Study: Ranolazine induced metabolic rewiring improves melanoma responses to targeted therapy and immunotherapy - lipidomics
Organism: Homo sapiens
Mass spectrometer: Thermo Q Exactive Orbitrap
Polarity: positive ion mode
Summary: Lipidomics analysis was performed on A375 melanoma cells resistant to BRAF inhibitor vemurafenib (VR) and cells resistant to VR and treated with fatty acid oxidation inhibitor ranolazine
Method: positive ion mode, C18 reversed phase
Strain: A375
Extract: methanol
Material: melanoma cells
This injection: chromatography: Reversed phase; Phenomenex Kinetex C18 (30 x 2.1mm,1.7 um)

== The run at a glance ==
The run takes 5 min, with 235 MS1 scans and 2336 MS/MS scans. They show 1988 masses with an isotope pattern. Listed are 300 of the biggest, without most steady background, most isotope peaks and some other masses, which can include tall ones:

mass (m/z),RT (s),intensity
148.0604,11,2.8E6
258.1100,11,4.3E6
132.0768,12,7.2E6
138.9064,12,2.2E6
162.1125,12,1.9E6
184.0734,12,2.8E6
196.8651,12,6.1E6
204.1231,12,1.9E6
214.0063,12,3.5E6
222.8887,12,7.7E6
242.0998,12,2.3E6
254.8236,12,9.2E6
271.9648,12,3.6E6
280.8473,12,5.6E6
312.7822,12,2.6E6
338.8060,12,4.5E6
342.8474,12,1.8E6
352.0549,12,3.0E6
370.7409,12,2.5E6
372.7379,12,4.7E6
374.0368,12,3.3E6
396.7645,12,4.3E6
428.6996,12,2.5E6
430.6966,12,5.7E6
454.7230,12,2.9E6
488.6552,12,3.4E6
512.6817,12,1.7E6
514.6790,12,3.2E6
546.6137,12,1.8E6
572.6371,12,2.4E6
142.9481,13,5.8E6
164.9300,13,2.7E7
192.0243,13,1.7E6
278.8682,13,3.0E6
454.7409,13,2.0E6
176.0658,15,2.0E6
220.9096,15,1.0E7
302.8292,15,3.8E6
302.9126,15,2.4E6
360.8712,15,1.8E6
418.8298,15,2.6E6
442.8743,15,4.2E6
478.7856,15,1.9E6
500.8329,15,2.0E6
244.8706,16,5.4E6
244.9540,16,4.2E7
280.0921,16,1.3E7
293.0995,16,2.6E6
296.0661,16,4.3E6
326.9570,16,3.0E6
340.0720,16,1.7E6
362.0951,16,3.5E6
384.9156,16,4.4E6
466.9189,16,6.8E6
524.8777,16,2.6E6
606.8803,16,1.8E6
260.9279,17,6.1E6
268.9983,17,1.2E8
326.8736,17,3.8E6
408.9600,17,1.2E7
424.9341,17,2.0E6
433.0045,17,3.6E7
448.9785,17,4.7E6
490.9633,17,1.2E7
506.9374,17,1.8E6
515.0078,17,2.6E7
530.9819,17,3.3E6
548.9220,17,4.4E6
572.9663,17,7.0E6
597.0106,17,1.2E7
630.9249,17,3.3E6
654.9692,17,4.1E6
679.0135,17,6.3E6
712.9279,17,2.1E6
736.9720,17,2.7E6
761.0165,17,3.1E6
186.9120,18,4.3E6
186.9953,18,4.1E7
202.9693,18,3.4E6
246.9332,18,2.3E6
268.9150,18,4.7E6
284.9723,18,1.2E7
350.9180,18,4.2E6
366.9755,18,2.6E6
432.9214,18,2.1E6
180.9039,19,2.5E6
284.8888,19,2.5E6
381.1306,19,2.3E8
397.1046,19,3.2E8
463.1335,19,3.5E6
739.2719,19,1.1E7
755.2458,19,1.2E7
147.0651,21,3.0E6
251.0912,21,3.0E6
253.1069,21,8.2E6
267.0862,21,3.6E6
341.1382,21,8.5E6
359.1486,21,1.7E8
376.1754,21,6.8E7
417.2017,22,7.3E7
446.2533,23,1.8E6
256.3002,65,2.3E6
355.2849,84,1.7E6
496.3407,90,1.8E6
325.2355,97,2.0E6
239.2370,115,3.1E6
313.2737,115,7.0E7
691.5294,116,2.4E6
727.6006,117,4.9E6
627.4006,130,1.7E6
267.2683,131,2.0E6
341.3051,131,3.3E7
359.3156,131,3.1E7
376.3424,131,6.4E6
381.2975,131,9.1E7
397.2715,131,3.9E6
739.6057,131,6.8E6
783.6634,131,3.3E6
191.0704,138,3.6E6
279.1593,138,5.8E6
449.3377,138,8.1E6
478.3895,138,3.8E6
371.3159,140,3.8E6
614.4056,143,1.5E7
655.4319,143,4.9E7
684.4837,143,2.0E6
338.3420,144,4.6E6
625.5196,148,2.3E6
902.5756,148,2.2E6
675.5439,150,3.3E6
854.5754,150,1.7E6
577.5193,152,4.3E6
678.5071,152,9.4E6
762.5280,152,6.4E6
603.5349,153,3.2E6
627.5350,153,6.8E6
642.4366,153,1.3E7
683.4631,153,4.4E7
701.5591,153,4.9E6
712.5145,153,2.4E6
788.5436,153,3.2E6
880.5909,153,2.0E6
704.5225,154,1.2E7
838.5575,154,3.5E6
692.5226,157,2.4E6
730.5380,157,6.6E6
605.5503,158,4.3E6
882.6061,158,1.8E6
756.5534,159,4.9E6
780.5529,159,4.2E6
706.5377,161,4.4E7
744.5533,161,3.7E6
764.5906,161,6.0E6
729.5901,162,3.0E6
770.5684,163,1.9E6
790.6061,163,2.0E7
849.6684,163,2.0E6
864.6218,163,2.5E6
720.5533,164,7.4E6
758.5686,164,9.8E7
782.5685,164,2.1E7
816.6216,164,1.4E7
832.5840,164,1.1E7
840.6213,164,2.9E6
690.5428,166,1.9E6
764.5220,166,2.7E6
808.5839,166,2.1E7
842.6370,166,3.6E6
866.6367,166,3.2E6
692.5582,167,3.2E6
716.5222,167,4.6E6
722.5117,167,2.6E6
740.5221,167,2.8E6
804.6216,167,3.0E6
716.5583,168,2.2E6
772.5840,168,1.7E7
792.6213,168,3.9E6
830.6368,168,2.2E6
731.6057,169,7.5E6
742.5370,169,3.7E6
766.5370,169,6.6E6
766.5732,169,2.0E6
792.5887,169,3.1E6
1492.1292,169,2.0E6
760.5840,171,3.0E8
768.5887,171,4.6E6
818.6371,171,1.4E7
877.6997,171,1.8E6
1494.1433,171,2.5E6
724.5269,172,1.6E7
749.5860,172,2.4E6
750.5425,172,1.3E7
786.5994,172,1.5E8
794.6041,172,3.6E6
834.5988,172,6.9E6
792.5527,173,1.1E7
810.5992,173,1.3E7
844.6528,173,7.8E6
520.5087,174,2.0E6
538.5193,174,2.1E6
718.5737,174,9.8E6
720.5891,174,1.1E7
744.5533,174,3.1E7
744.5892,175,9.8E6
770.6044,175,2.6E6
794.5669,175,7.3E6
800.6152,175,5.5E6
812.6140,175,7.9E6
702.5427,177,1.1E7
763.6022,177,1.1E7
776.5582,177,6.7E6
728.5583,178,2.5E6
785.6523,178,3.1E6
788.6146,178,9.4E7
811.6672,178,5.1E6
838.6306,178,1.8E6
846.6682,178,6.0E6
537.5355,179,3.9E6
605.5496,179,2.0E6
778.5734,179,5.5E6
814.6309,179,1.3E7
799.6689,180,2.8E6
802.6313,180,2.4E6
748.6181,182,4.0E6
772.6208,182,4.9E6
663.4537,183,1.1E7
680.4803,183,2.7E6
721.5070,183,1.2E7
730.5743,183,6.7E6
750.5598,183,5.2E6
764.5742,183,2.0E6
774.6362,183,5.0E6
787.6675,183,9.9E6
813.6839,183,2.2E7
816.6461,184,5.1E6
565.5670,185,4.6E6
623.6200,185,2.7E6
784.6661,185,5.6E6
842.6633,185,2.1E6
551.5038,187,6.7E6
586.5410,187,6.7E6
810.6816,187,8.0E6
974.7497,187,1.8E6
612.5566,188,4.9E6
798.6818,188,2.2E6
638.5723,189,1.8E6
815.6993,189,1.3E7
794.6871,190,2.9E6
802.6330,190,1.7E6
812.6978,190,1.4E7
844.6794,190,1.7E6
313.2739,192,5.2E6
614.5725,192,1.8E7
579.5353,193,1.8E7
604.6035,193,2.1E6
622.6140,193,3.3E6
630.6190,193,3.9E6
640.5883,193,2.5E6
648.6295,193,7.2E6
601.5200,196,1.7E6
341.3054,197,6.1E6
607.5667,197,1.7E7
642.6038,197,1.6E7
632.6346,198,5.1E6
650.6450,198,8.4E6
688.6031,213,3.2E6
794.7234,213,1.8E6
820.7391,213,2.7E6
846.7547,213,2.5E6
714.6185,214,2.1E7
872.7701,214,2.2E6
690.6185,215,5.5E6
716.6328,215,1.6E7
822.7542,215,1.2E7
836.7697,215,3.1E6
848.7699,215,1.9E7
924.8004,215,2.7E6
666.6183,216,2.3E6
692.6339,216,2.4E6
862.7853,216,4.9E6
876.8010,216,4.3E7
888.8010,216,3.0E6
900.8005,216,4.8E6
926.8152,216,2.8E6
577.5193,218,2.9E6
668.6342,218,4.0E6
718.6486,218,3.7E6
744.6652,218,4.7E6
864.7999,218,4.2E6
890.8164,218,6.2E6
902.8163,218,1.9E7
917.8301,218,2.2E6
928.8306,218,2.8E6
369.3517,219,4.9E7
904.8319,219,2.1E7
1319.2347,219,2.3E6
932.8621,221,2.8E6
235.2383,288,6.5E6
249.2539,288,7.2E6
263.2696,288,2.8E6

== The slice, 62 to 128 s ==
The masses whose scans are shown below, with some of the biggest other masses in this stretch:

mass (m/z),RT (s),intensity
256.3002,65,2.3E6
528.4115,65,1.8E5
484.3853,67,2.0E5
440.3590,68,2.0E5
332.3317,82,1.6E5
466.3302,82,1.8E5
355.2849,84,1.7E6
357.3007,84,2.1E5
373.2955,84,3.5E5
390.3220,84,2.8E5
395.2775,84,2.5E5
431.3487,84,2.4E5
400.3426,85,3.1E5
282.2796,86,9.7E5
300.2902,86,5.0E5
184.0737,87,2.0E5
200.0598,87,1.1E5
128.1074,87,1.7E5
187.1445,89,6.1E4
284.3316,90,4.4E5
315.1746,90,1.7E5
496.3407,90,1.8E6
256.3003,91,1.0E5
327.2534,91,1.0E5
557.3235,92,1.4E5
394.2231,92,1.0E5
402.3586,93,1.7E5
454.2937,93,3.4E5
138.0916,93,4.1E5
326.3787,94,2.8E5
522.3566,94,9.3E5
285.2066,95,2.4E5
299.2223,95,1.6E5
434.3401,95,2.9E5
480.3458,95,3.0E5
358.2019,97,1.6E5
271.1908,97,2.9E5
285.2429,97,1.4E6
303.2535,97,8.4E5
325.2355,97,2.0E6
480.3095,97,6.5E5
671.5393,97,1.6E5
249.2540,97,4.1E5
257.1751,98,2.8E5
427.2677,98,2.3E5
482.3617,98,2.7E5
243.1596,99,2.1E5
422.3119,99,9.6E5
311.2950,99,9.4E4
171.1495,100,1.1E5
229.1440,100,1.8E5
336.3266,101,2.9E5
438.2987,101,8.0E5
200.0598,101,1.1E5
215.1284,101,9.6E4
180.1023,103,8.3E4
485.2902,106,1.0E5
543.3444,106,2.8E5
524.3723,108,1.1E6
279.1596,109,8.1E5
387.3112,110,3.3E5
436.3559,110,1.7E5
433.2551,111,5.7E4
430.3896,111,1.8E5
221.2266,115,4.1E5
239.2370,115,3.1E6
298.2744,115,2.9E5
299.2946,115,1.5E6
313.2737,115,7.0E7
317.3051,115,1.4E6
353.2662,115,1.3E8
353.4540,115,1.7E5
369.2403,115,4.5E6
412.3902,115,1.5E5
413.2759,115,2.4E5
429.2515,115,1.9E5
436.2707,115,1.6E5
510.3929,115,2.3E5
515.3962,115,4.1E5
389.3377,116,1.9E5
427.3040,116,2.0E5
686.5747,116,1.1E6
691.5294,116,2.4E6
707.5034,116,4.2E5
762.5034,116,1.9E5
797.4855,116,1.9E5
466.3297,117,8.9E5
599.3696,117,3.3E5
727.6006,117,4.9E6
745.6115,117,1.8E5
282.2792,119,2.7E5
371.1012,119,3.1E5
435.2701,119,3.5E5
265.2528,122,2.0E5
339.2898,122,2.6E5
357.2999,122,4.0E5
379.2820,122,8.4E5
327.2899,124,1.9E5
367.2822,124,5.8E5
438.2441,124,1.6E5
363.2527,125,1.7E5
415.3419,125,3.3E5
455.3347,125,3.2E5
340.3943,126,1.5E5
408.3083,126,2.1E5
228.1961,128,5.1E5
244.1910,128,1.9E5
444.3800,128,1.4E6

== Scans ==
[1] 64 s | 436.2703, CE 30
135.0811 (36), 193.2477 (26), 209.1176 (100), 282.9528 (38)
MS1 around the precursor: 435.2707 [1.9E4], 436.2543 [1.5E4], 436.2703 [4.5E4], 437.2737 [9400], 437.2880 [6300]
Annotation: Ion formula probably C24H38NO6+. This ion alone may not settle the call. Estimated probability 0.56.
Peak assignments: 209.1176 C12H17O3+; 135.0811 C9H11O+

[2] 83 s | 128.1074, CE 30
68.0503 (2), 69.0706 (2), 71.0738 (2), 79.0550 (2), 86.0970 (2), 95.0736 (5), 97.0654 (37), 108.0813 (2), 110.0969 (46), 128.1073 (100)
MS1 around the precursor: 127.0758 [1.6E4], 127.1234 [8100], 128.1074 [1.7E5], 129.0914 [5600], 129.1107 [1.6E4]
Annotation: Ion formula C7H14NO+; adduct and structure open. Estimated probability 1.00.
Peak assignments: 128.1073 C7H14NO+ precursor; 110.0969 C7H12N+; 97.0654 C6H9O+; 86.0970 C5H12N+; 69.0706 C5H9+; 68.0503 C4H6N+

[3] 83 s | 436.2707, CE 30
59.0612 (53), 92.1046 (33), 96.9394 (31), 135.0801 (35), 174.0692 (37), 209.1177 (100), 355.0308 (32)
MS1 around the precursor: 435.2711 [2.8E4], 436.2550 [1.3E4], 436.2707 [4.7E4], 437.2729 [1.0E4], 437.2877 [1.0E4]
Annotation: Ion formula C24H38NO6+; adduct and structure open. A better scan would help confirm this.

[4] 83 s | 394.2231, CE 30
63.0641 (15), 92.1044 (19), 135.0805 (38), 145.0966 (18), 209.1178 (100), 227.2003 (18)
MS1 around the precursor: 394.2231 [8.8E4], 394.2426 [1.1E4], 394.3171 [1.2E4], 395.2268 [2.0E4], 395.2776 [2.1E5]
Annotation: [M+NH4]+ of C21H28O6, probably Bisphenol A bis(2,3-dihydroxypropyl) ether, CC(C)(c1ccc(OCC(O)CO)cc1)c1ccc(OCC(O)CO)cc1. A better scan would help confirm this. Estimated probability 0.84.
Candidates for C21H28O6 [M+NH4]+, with the chance of each: 0.84 Bisphenol A bis(2,3-dihydroxypropyl) ether, CC(C)(c1ccc(OCC(O)CO)cc1)c1ccc(OCC(O)CO)cc1; 0.16 none of these
Peak assignments: 209.1178 C12H17O3+; 135.0805 C9H11O+

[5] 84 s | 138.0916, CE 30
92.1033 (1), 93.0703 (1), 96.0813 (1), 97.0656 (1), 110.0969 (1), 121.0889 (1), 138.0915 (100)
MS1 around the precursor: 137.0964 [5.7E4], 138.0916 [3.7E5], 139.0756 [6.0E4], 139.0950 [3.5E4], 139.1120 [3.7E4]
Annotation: Ion formula C8H12NO+; adduct and structure open. Estimated probability 0.98.
Peak assignments: 138.0915 C8H12NO+ precursor; 121.0889 C8H11N+•; 110.0969 C7H12N+; 97.0656 C6H9O+; 96.0813 C6H10N+; 93.0703 C7H9+

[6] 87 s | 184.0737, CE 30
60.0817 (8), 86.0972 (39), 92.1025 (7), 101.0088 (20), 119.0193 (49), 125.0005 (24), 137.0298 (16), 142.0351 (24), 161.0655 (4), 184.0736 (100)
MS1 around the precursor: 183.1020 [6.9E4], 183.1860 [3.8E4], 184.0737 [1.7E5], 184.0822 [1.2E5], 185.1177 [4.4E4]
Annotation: Ion formula C5H15NO4P+; adduct and structure open. Possibly formed in the source. The spectrum may be mixed.

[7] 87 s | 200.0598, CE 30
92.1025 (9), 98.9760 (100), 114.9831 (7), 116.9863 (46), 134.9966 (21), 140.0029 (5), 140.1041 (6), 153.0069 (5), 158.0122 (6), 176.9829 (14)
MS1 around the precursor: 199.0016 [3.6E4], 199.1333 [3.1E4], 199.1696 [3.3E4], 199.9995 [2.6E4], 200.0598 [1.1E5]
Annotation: Probably not a sample metabolite as such: calcium adduct ion, CaC7H14NO3+. Estimated probability 0.78.

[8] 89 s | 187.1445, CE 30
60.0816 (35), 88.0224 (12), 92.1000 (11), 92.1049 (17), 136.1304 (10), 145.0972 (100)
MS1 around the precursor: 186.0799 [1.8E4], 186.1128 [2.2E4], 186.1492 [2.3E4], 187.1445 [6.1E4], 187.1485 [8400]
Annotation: Ion formula probably C9H19N2O2+. A better scan would help confirm this. Estimated probability 0.82. The spectrum may be mixed.
Peak assignments: 145.0972 C6H13N2O2+; 60.0816 C3H10N+

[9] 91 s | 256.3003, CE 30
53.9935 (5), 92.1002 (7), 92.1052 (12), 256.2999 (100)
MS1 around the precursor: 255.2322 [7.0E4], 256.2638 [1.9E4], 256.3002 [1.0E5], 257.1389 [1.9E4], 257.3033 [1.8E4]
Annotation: Ion formula probably C17H38N+.

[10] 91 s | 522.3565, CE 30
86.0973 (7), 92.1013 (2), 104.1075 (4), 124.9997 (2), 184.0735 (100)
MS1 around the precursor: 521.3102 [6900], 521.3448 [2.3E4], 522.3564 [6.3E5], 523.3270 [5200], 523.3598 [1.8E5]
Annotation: lysophosphatidylcholine; LPC 18:1; C26H52NO7P; [M+H]+.
Peak assignments: 184.0735 C5H15NO4P+; 86.0973 C5H12N+

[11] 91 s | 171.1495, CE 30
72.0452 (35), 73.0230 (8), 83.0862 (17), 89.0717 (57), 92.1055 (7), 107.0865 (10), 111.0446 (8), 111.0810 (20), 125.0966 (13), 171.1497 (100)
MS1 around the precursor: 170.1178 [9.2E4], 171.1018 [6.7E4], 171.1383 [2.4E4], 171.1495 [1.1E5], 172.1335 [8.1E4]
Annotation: Tentatively 3-Cyclohexyl-1,1-dimethylurea, CN(C)C(=O)NC1CCCCC1 (C9H18N2O, [M+H]+). Estimated probability 0.60. The spectrum may be mixed.
Candidates for C9H18N2O [M+H]+, with the chance of each: 0.60 3-Cyclohexyl-1,1-dimethylurea, CN(C)C(=O)NC1CCCCC1; 0.40 none of these
Peak assignments: 171.1497 C9H19N2O+ precursor; 125.0966 C8H13O+; 111.0810 C7H11O+; 107.0865 C8H11+; 89.0717 C3H9N2O+; 83.0862 C6H11+; 72.0452 C3H6NO+

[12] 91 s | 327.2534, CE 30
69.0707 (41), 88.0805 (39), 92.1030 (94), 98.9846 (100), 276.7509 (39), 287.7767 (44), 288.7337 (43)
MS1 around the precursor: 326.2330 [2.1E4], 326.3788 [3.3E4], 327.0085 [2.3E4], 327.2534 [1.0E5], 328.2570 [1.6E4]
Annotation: Ion formula C19H35O4+; adduct and structure open. Possibly formed in the source. Some main peaks are unassigned, so the spectrum may be mixed.

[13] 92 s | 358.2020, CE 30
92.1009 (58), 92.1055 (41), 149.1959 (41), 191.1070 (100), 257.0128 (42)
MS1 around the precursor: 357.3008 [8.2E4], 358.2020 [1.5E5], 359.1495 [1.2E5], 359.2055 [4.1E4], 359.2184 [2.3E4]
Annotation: Ion formula probably C21H28NO4+. Some main peaks are unassigned, so the spectrum may be mixed.

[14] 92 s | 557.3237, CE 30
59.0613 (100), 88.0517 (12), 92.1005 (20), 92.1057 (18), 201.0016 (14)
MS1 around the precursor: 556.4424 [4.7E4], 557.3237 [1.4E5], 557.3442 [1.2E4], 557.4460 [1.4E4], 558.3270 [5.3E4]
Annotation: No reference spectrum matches. Tentative formulas, best first: C26H50N2NaO7S+, score 0.30. Low-mass fragments fit 59.0613 C2H7N2+.

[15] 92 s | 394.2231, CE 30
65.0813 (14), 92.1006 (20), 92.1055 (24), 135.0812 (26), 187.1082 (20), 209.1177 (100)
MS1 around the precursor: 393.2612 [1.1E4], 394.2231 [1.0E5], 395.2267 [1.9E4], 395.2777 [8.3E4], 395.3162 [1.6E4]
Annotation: [M+NH4]+ of C21H28O6, probably Bisphenol A bis(2,3-dihydroxypropyl) ether, CC(C)(c1ccc(OCC(O)CO)cc1)c1ccc(OCC(O)CO)cc1. A better scan would help confirm this. Estimated probability 0.75.
Candidates for C21H28O6 [M+NH4]+, with the chance of each: 0.75 Bisphenol A bis(2,3-dihydroxypropyl) ether, CC(C)(c1ccc(OCC(O)CO)cc1)c1ccc(OCC(O)CO)cc1; 0.25 none of these
Peak assignments: 209.1177 C12H17O3+; 135.0812 C9H11O+

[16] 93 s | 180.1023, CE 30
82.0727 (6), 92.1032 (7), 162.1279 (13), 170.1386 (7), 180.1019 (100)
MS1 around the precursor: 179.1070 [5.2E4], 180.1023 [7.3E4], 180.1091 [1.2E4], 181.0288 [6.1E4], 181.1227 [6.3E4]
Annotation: Ion formula probably C10H14NO2+.

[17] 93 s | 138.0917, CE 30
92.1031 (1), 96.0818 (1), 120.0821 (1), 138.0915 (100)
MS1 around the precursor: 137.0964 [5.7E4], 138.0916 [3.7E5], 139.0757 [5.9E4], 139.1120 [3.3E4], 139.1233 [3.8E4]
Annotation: C8H12NO+; most likely C8H11NO as [M+H]+. No structure assigned. Estimated probability 0.74.
Peak assignments: 138.0915 C8H12NO+ precursor; 120.0821 C8H10N+; 96.0818 C6H10N+

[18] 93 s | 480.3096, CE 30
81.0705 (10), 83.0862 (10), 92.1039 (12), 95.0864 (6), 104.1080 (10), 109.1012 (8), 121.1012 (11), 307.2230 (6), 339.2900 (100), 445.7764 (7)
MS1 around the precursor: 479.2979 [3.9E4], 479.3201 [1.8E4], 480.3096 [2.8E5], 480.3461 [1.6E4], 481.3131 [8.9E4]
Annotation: Lipid: LPE 18:1 (C23H46NO7P, [M+H]+).
Peak assignments: 339.2900 C21H39O3+; 121.1012 C9H13+; 109.1012 C8H13+; 95.0864 C7H11+; 83.0862 C6H11+; 81.0705 C6H9+

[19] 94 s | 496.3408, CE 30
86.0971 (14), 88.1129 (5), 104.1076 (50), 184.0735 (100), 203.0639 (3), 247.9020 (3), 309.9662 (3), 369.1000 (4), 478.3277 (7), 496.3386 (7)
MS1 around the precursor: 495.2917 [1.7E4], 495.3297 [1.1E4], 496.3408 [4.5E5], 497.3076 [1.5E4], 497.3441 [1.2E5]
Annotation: [M+H]+ of LPC 16:0, C24H50NO7P (rule-based lipid annotation). The spectrum gives chain length, not branching or attachment site.
Peak assignments: 496.3386 C24H51NO7P+ precursor; 184.0735 C5H15NO4P+; 104.1076 C5H14NO+; 88.1129 C5H14N+; 86.0971 C5H12N+

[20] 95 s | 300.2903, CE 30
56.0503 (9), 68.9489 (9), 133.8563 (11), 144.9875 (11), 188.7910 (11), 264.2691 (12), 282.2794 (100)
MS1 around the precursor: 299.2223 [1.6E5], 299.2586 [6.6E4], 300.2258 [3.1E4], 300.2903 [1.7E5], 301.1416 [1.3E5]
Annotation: C18H38NO2+; most likely C18H37NO2 as [M+H]+. No structure assigned.

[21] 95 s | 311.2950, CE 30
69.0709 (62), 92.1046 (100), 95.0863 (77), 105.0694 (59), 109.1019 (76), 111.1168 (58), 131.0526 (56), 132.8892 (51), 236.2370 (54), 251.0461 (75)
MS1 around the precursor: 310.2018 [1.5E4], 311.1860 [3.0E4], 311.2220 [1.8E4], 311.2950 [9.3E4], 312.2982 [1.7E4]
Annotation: Ion formula probably C20H39O2+. Some main peaks are unassigned, so the spectrum may be mixed.

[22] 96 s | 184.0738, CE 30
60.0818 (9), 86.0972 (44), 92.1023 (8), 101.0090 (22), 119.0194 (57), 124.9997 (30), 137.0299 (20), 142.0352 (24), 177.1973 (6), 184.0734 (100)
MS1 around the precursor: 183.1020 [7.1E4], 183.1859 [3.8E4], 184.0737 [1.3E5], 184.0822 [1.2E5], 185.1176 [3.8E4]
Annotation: Ion formula C5H15NO4P+; adduct and structure open. Possibly formed in the source. The spectrum may be mixed.

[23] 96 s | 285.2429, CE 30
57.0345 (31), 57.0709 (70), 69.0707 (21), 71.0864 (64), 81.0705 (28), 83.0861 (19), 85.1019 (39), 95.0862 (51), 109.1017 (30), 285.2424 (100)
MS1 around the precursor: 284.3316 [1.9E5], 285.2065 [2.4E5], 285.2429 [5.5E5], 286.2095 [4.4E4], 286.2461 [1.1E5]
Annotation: Ion formula C17H33O3+; adduct and structure open. Estimated probability 1.00.
Peak assignments: 285.2424 C17H33O3+ precursor; 109.1017 C8H13+; 95.0862 C7H11+; 85.1019 C6H13+; 83.0861 C6H11+; 81.0705 C6H9+; 71.0864 C5H11+; 69.0707 C5H9+; 57.0709 C4H9+; 57.0345 C3H5O+

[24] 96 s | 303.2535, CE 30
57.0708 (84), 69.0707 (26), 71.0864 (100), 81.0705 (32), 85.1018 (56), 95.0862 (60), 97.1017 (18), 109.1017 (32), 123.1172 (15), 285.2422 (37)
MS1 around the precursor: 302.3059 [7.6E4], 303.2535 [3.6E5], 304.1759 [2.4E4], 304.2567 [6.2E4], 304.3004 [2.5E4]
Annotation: [M+H]+ of MG 14:0, C17H34O4; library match, given at the level the spectrum supports.
Peak assignments: 123.1172 C9H15+; 109.1017 C8H13+; 97.1017 C7H13+; 95.0862 C7H11+; 85.1018 C6H13+; 81.0705 C6H9+; 71.0864 C5H11+; 69.0707 C5H9+; 57.0708 C4H9+

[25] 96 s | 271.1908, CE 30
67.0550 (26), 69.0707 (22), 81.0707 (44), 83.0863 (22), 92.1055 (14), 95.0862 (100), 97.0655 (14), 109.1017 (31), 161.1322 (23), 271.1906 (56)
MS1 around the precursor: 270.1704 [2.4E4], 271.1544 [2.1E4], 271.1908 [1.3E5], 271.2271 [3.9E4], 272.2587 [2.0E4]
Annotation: Ion formula C15H27O4+; adduct and structure open. Estimated probability 0.99.
Peak assignments: 271.1906 C15H27O4+ precursor; 109.1017 C8H13+; 97.0655 C6H9O+; 95.0862 C7H11+; 83.0863 C6H11+; 81.0707 C6H9+; 69.0707 C5H9+; 67.0550 C5H7+

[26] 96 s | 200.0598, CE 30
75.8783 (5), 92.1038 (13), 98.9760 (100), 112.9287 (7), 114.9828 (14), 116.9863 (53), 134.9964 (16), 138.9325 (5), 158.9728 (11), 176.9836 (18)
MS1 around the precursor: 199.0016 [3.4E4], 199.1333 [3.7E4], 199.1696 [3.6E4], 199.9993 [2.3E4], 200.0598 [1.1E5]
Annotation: Probably not a sample metabolite as such: calcium adduct ion, CaC7H14NO3+. Estimated probability 0.78.

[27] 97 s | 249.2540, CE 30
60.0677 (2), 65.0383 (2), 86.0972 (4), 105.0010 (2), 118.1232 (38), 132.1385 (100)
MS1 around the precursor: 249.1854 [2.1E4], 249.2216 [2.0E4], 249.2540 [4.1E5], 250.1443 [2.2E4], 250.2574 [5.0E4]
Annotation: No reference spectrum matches. No confident formula. Low-mass fragments fit 132.1385 C7H18NO+, 118.1232 C6H16NO+.

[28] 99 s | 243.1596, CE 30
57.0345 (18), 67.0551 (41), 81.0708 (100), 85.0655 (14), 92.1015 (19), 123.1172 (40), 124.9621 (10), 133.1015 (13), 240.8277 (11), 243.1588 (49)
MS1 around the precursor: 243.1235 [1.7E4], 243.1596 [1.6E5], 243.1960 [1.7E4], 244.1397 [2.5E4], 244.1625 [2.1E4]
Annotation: Ion formula C13H23O4+; adduct and structure open. Estimated probability 1.00.
Candidates for C13H22O4 [M+H]+, with the chance of each: 0.08 O=C(CCCCCCCC1CO1)OCC1CO1 (in silico); 0.92 none of these
Peak assignments: 243.1588 C13H23O4+ precursor; 133.1015 C10H13+; 123.1172 C9H15+; 85.0655 C5H9O+; 81.0708 C6H9+; 67.0551 C5H7+; 57.0345 C3H5O+

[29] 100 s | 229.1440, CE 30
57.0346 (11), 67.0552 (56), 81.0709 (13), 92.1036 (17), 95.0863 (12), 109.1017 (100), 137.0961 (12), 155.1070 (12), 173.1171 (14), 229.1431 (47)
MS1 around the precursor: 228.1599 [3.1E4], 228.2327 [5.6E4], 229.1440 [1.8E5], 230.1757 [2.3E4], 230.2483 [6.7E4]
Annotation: C12H21O4+; most likely C12H20O4 as [M+H]+. No structure assigned. Estimated probability 0.95.
Peak assignments: 229.1431 C12H21O4+ precursor; 155.1070 C9H15O2+; 137.0961 C9H13O+; 109.1017 C8H13+; 95.0863 C7H11+; 81.0709 C6H9+; 67.0552 C5H7+; 57.0346 C3H5O+

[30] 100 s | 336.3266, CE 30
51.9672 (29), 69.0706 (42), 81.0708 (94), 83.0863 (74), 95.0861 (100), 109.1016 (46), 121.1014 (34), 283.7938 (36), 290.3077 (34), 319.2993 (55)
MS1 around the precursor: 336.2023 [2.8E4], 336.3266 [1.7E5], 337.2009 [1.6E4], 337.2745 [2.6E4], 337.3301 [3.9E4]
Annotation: Ion formula C22H42NO+; adduct and structure open. Estimated probability 0.96.
Peak assignments: 121.1014 C9H13+; 109.1016 C8H13+; 95.0861 C7H11+; 83.0863 C6H11+; 81.0708 C6H9+; 69.0706 C5H9+

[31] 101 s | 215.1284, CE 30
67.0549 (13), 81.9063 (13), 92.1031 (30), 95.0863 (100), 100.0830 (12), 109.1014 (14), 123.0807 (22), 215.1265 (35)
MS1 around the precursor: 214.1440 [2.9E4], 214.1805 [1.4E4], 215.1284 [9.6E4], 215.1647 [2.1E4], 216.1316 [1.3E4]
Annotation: Ion formula probably C11H19O4+. Possibly formed in the source. Estimated probability 0.89.
Peak assignments: 215.1265 C11H19O4+ precursor; 123.0807 C8H11O+; 109.1014 C8H13+; 95.0863 C7H11+; 67.0549 C5H7+

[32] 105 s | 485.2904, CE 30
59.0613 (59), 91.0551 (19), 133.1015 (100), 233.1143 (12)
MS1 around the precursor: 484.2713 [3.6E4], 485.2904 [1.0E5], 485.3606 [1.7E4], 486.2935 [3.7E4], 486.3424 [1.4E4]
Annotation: [M+H]+ of C29H40O6: CCCc1ccc(C2OC(C(O)CO)C3OC(c4ccc(CCC)cc4)OC(CCC)C3O2)cc1. Estimated probability 1.00.
Candidates for C29H40O6 [M+H]+, with the chance of each: 1.00 CCCc1ccc(C2OC(C(O)CO)C3OC(c4ccc(CCC)cc4)OC(CCC)C3O2)cc1; 0.00 none of these
Peak assignments: 133.1015 C10H13+; 91.0551 C7H7+ benzyl/tropylium

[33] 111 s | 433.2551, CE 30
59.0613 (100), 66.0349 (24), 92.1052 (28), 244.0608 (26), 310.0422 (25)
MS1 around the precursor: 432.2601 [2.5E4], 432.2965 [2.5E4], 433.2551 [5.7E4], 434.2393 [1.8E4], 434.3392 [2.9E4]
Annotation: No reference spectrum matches. No confident formula. Low-mass fragments fit 66.0349 C4H4N+, 59.0613 C2H7N2+.

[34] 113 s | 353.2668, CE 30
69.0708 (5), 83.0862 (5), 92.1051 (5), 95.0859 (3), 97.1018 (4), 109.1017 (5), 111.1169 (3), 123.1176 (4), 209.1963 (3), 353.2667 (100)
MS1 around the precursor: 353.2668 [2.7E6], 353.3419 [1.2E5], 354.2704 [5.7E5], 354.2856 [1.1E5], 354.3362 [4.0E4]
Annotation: Probably MG 16:0, C19H38O4, as [M+Na]+. This ion alone may not settle the call. Estimated probability 0.84.
Peak assignments: 353.2667 C19H38NaO4+ precursor; 123.1176 C9H15+; 111.1169 C8H15+; 109.1017 C8H13+; 97.1018 C7H13+; 95.0859 C7H11+; 83.0862 C6H11+; 69.0708 C5H9+

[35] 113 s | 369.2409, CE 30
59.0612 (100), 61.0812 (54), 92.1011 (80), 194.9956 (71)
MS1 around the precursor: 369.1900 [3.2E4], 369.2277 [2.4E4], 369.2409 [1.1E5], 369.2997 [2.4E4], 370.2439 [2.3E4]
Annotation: Comes out with scan 34, and the two masses fit one molecule, C19H38O4, as [M+Na]+ there and [M+K]+ here. That would make the ion C19H38KO4+.

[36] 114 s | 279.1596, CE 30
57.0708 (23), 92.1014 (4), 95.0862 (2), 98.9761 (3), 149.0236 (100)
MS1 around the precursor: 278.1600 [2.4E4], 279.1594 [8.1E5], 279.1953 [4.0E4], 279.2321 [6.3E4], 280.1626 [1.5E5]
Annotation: Tentatively MEHP, CCCCC(CC)COC(=O)c1ccccc1C(=O)O (C16H22O4, [M+H]+). Estimated probability 0.53. Class: Benzene and substituted derivatives.
Candidates for C16H22O4 [M+H]+, with the chance of each: 0.53 MEHP, CCCCC(CC)COC(=O)c1ccccc1C(=O)O; 0.08 Dibutyl phthalate, CCCCOC(=O)c1ccccc1C(=O)OCCCC; 0.06 Octyl hydrogen phthalate, CCCCCCCCOC(=O)c1ccccc1C(=O)O; 0.04 Diisobutyl phthalate, CC(C)COC(=O)c1ccccc1C(=O)OCC(C)C; 0.29 none of these
Peak assignments: 149.0236 C8H5O3+; 57.0708 C4H9+

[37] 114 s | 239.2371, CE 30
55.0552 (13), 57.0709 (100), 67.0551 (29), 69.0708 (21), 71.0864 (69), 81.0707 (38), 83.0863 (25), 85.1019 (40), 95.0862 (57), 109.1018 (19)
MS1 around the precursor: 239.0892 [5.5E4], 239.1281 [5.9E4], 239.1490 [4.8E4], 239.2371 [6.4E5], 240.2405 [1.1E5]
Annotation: Ion formula C16H31O+; adduct and structure open. Estimated probability 1.00.
Peak assignments: 109.1018 C8H13+; 95.0862 C7H11+; 85.1019 C6H13+; 83.0863 C6H11+; 81.0707 C6H9+; 71.0864 C5H11+; 69.0708 C5H9+; 67.0551 C5H7+; 57.0709 C4H9+; 55.0552 C4H7+

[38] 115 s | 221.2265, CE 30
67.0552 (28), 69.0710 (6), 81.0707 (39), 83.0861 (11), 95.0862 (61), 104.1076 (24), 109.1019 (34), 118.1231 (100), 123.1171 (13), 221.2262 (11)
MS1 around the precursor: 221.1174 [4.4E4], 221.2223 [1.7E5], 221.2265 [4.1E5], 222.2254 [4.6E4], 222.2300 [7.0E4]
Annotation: Ion formula C16H29+; adduct and structure open. Estimated probability 1.00.
Peak assignments: 221.2262 C16H29+ precursor; 123.1171 C9H15+; 109.1019 C8H13+; 95.0862 C7H11+; 83.0861 C6H11+; 81.0707 C6H9+; 69.0710 C5H9+; 67.0552 C5H7+

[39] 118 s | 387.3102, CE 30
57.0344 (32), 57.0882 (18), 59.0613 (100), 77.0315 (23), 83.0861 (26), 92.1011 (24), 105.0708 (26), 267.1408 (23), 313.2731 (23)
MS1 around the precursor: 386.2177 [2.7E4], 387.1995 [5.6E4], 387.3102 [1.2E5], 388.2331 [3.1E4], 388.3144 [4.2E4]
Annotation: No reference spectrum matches. No confident formula. Low-mass fragments fit 105.0708 C8H9+, 83.0861 C6H11+, 59.0613 C2H7N2+, 57.0344 C3H5O+. The spectrum may be mixed.

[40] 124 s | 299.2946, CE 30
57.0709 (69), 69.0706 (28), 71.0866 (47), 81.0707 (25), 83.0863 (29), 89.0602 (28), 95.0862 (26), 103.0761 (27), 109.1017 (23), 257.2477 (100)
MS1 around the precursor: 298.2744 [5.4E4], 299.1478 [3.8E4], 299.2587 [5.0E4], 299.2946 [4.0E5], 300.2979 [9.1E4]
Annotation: C19H39O2+; most likely C19H38O2 as [M+H]+. No structure assigned. Estimated probability 0.94.
Peak assignments: 109.1017 C8H13+; 103.0761 C5H11O2+; 95.0862 C7H11+; 83.0863 C6H11+; 81.0707 C6H9+; 71.0866 C5H11+; 69.0706 C5H9+; 57.0709 C4H9+

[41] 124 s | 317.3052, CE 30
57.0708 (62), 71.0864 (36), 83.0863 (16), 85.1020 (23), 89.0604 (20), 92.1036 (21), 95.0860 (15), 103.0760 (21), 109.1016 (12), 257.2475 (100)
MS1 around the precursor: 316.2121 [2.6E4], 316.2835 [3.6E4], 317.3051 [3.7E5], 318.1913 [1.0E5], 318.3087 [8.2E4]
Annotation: Ion formula probably C19H41O3+. Estimated probability 0.53.
Peak assignments: 109.1016 C8H13+; 103.0760 C5H11O2+; 95.0860 C7H11+; 85.1020 C6H13+; 83.0863 C6H11+; 71.0864 C5H11+; 57.0708 C4H9+

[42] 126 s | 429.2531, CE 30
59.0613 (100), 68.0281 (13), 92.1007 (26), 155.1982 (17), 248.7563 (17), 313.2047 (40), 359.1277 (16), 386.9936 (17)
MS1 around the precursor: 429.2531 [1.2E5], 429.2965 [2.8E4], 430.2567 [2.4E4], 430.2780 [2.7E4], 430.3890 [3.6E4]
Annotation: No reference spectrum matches. Tentative formulas, best first: C28H33N2O2+, score 0.19. Low-mass fragments fit 59.0613 C2H7N2+.

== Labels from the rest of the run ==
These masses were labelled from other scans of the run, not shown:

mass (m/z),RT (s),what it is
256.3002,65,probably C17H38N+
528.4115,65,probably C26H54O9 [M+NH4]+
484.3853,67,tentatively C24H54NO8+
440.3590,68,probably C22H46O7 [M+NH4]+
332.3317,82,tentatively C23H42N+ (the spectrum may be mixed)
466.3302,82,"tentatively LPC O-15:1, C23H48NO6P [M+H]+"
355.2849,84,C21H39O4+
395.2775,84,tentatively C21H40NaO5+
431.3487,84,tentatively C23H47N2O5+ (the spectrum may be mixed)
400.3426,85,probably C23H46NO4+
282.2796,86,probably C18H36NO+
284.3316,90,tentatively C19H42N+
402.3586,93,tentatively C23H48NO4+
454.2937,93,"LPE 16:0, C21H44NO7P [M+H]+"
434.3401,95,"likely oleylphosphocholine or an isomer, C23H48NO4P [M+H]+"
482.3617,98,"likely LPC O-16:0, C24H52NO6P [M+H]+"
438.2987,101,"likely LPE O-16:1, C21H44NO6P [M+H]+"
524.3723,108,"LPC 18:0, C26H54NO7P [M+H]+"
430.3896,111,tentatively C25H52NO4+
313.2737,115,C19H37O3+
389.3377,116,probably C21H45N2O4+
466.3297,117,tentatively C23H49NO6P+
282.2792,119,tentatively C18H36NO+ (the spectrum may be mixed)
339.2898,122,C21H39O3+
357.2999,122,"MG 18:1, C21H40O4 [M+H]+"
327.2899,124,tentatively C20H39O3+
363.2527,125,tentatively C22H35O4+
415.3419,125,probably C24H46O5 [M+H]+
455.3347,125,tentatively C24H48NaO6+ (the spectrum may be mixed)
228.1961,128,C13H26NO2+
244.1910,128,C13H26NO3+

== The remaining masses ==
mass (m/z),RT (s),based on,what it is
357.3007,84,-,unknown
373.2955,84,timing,probably [M+H]+ of the molecule that gives 395.2775 (tentatively C21H40O5)
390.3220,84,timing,probably [M+NH4]+ of the molecule that gives 395.2775 (tentatively C21H40O5)
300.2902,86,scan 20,probably C18H37NO2 [M+H]+
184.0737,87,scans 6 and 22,probably C5H15NO4P+ (the spectrum may be mixed)
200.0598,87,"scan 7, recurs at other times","probably a calcium adduct ion (perhaps background, or a peak's tail)"
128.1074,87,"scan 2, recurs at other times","C7H14NO+ (perhaps background, or a peak's tail)"
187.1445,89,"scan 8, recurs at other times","tentatively C9H19N2O2+ (the spectrum may be mixed) (perhaps background, or a peak's tail)"
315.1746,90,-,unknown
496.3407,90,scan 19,"LPC 16:0, C24H50NO7P [M+H]+"
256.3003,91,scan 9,tentatively C17H38N+
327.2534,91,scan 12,probably C19H35O4+ (the spectrum may be mixed)
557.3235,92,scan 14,unknown
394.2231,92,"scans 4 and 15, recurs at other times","likely Bisphenol A bis(2,3-dihydroxypropyl) ether, C21H28O6 [M+NH4]+, usually a lab contaminant (perhaps background, or a peak's tail)"
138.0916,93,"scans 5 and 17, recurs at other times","probably C8H11NO [M+H]+ (perhaps background, or a peak's tail)"
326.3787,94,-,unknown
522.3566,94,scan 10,"LPC 18:1, C26H52NO7P [M+H]+"
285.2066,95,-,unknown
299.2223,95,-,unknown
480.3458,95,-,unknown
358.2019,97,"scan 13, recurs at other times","tentatively C21H28NO4+ (the spectrum may be mixed) (perhaps background, or a peak's tail)"
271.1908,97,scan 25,C15H27O4+
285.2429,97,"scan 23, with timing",probably [M+H-H2O]+ of the molecule that gives 303.2535 (putatively MG 14:0)
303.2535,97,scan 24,"putatively MG 14:0, C17H34O4 [M+H]+"
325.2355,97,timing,probably [M+Na]+ of the molecule that gives 303.2535 (putatively MG 14:0)
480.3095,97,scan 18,"LPE 18:1, C23H46NO7P [M+H]+"
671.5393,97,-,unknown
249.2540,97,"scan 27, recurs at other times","unknown (perhaps background, or a peak's tail)"
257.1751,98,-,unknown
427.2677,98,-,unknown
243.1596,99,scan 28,C13H23O4+
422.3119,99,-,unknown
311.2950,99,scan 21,tentatively C20H39O2+ (the spectrum may be mixed)
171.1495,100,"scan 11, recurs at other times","tentatively 3-Cyclohexyl-1,1-dimethylurea, C9H18N2O [M+H]+ (the spectrum may be mixed) (perhaps background, or a peak's tail)"
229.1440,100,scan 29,probably C12H20O4 [M+H]+
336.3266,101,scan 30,C22H42NO+
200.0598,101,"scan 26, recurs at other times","probably a calcium adduct ion (perhaps background, or a peak's tail)"
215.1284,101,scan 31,tentatively C11H19O4+
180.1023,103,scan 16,tentatively C10H14NO2+
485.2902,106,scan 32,"CCCc1ccc(C2OC(C(O)CO)C3OC(c4ccc(CCC)cc4)OC(CCC)C3O2)cc1, C29H40O6 [M+H]+"
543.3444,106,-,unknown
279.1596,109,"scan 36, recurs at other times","tentatively MEHP, C16H22O4 [M+H]+, usually a lab contaminant (perhaps background, or a peak's tail)"
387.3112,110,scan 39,unknown
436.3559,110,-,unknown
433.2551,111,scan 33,unknown
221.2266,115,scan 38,C16H29+
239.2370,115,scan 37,C16H31O+
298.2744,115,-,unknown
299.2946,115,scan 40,probably C19H38O2 [M+H]+
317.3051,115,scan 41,tentatively C19H41O3+
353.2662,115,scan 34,"likely MG 16:0, C19H38O4 [M+Na]+"
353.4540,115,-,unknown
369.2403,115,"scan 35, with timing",probably [M+K]+ of the molecule that gives 353.2662 (likely MG 16:0)
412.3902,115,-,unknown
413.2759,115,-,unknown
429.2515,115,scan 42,unknown
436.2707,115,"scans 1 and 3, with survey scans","probably an isotope peak of 435.2701, and not the ion that its scan alone suggests"
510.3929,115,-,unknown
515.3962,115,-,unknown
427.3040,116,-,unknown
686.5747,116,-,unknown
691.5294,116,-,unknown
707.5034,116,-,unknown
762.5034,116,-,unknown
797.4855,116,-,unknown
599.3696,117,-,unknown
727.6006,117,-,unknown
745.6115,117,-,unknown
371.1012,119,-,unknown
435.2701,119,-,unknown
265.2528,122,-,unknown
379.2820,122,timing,probably [M+Na]+ of the molecule that gives 357.2999 (MG 18:1)
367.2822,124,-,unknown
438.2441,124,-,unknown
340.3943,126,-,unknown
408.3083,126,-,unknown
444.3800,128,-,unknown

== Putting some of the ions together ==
- At 84 s, 3 masses probably come from one molecule, C21H40O5: 395.2775 [M+Na]+, 373.2955 [M+H]+ and 390.3220 [M+NH4]+.
- At 97 s, 3 masses probably come from one molecule, putatively MG 14:0 (C17H34O4): 303.2535 [M+H]+, 325.2355 [M+Na]+ and 285.2429 [M+H-H2O]+.
- At 115 s, 2 masses probably come from one molecule, likely MG 16:0 (C19H38O4): 353.2662 [M+Na]+ and 369.2403 [M+K]+.
- At 122 s, 2 masses probably come from one molecule, MG 18:1 (C21H40O4): 357.2999 [M+H]+ and 379.2820 [M+Na]+.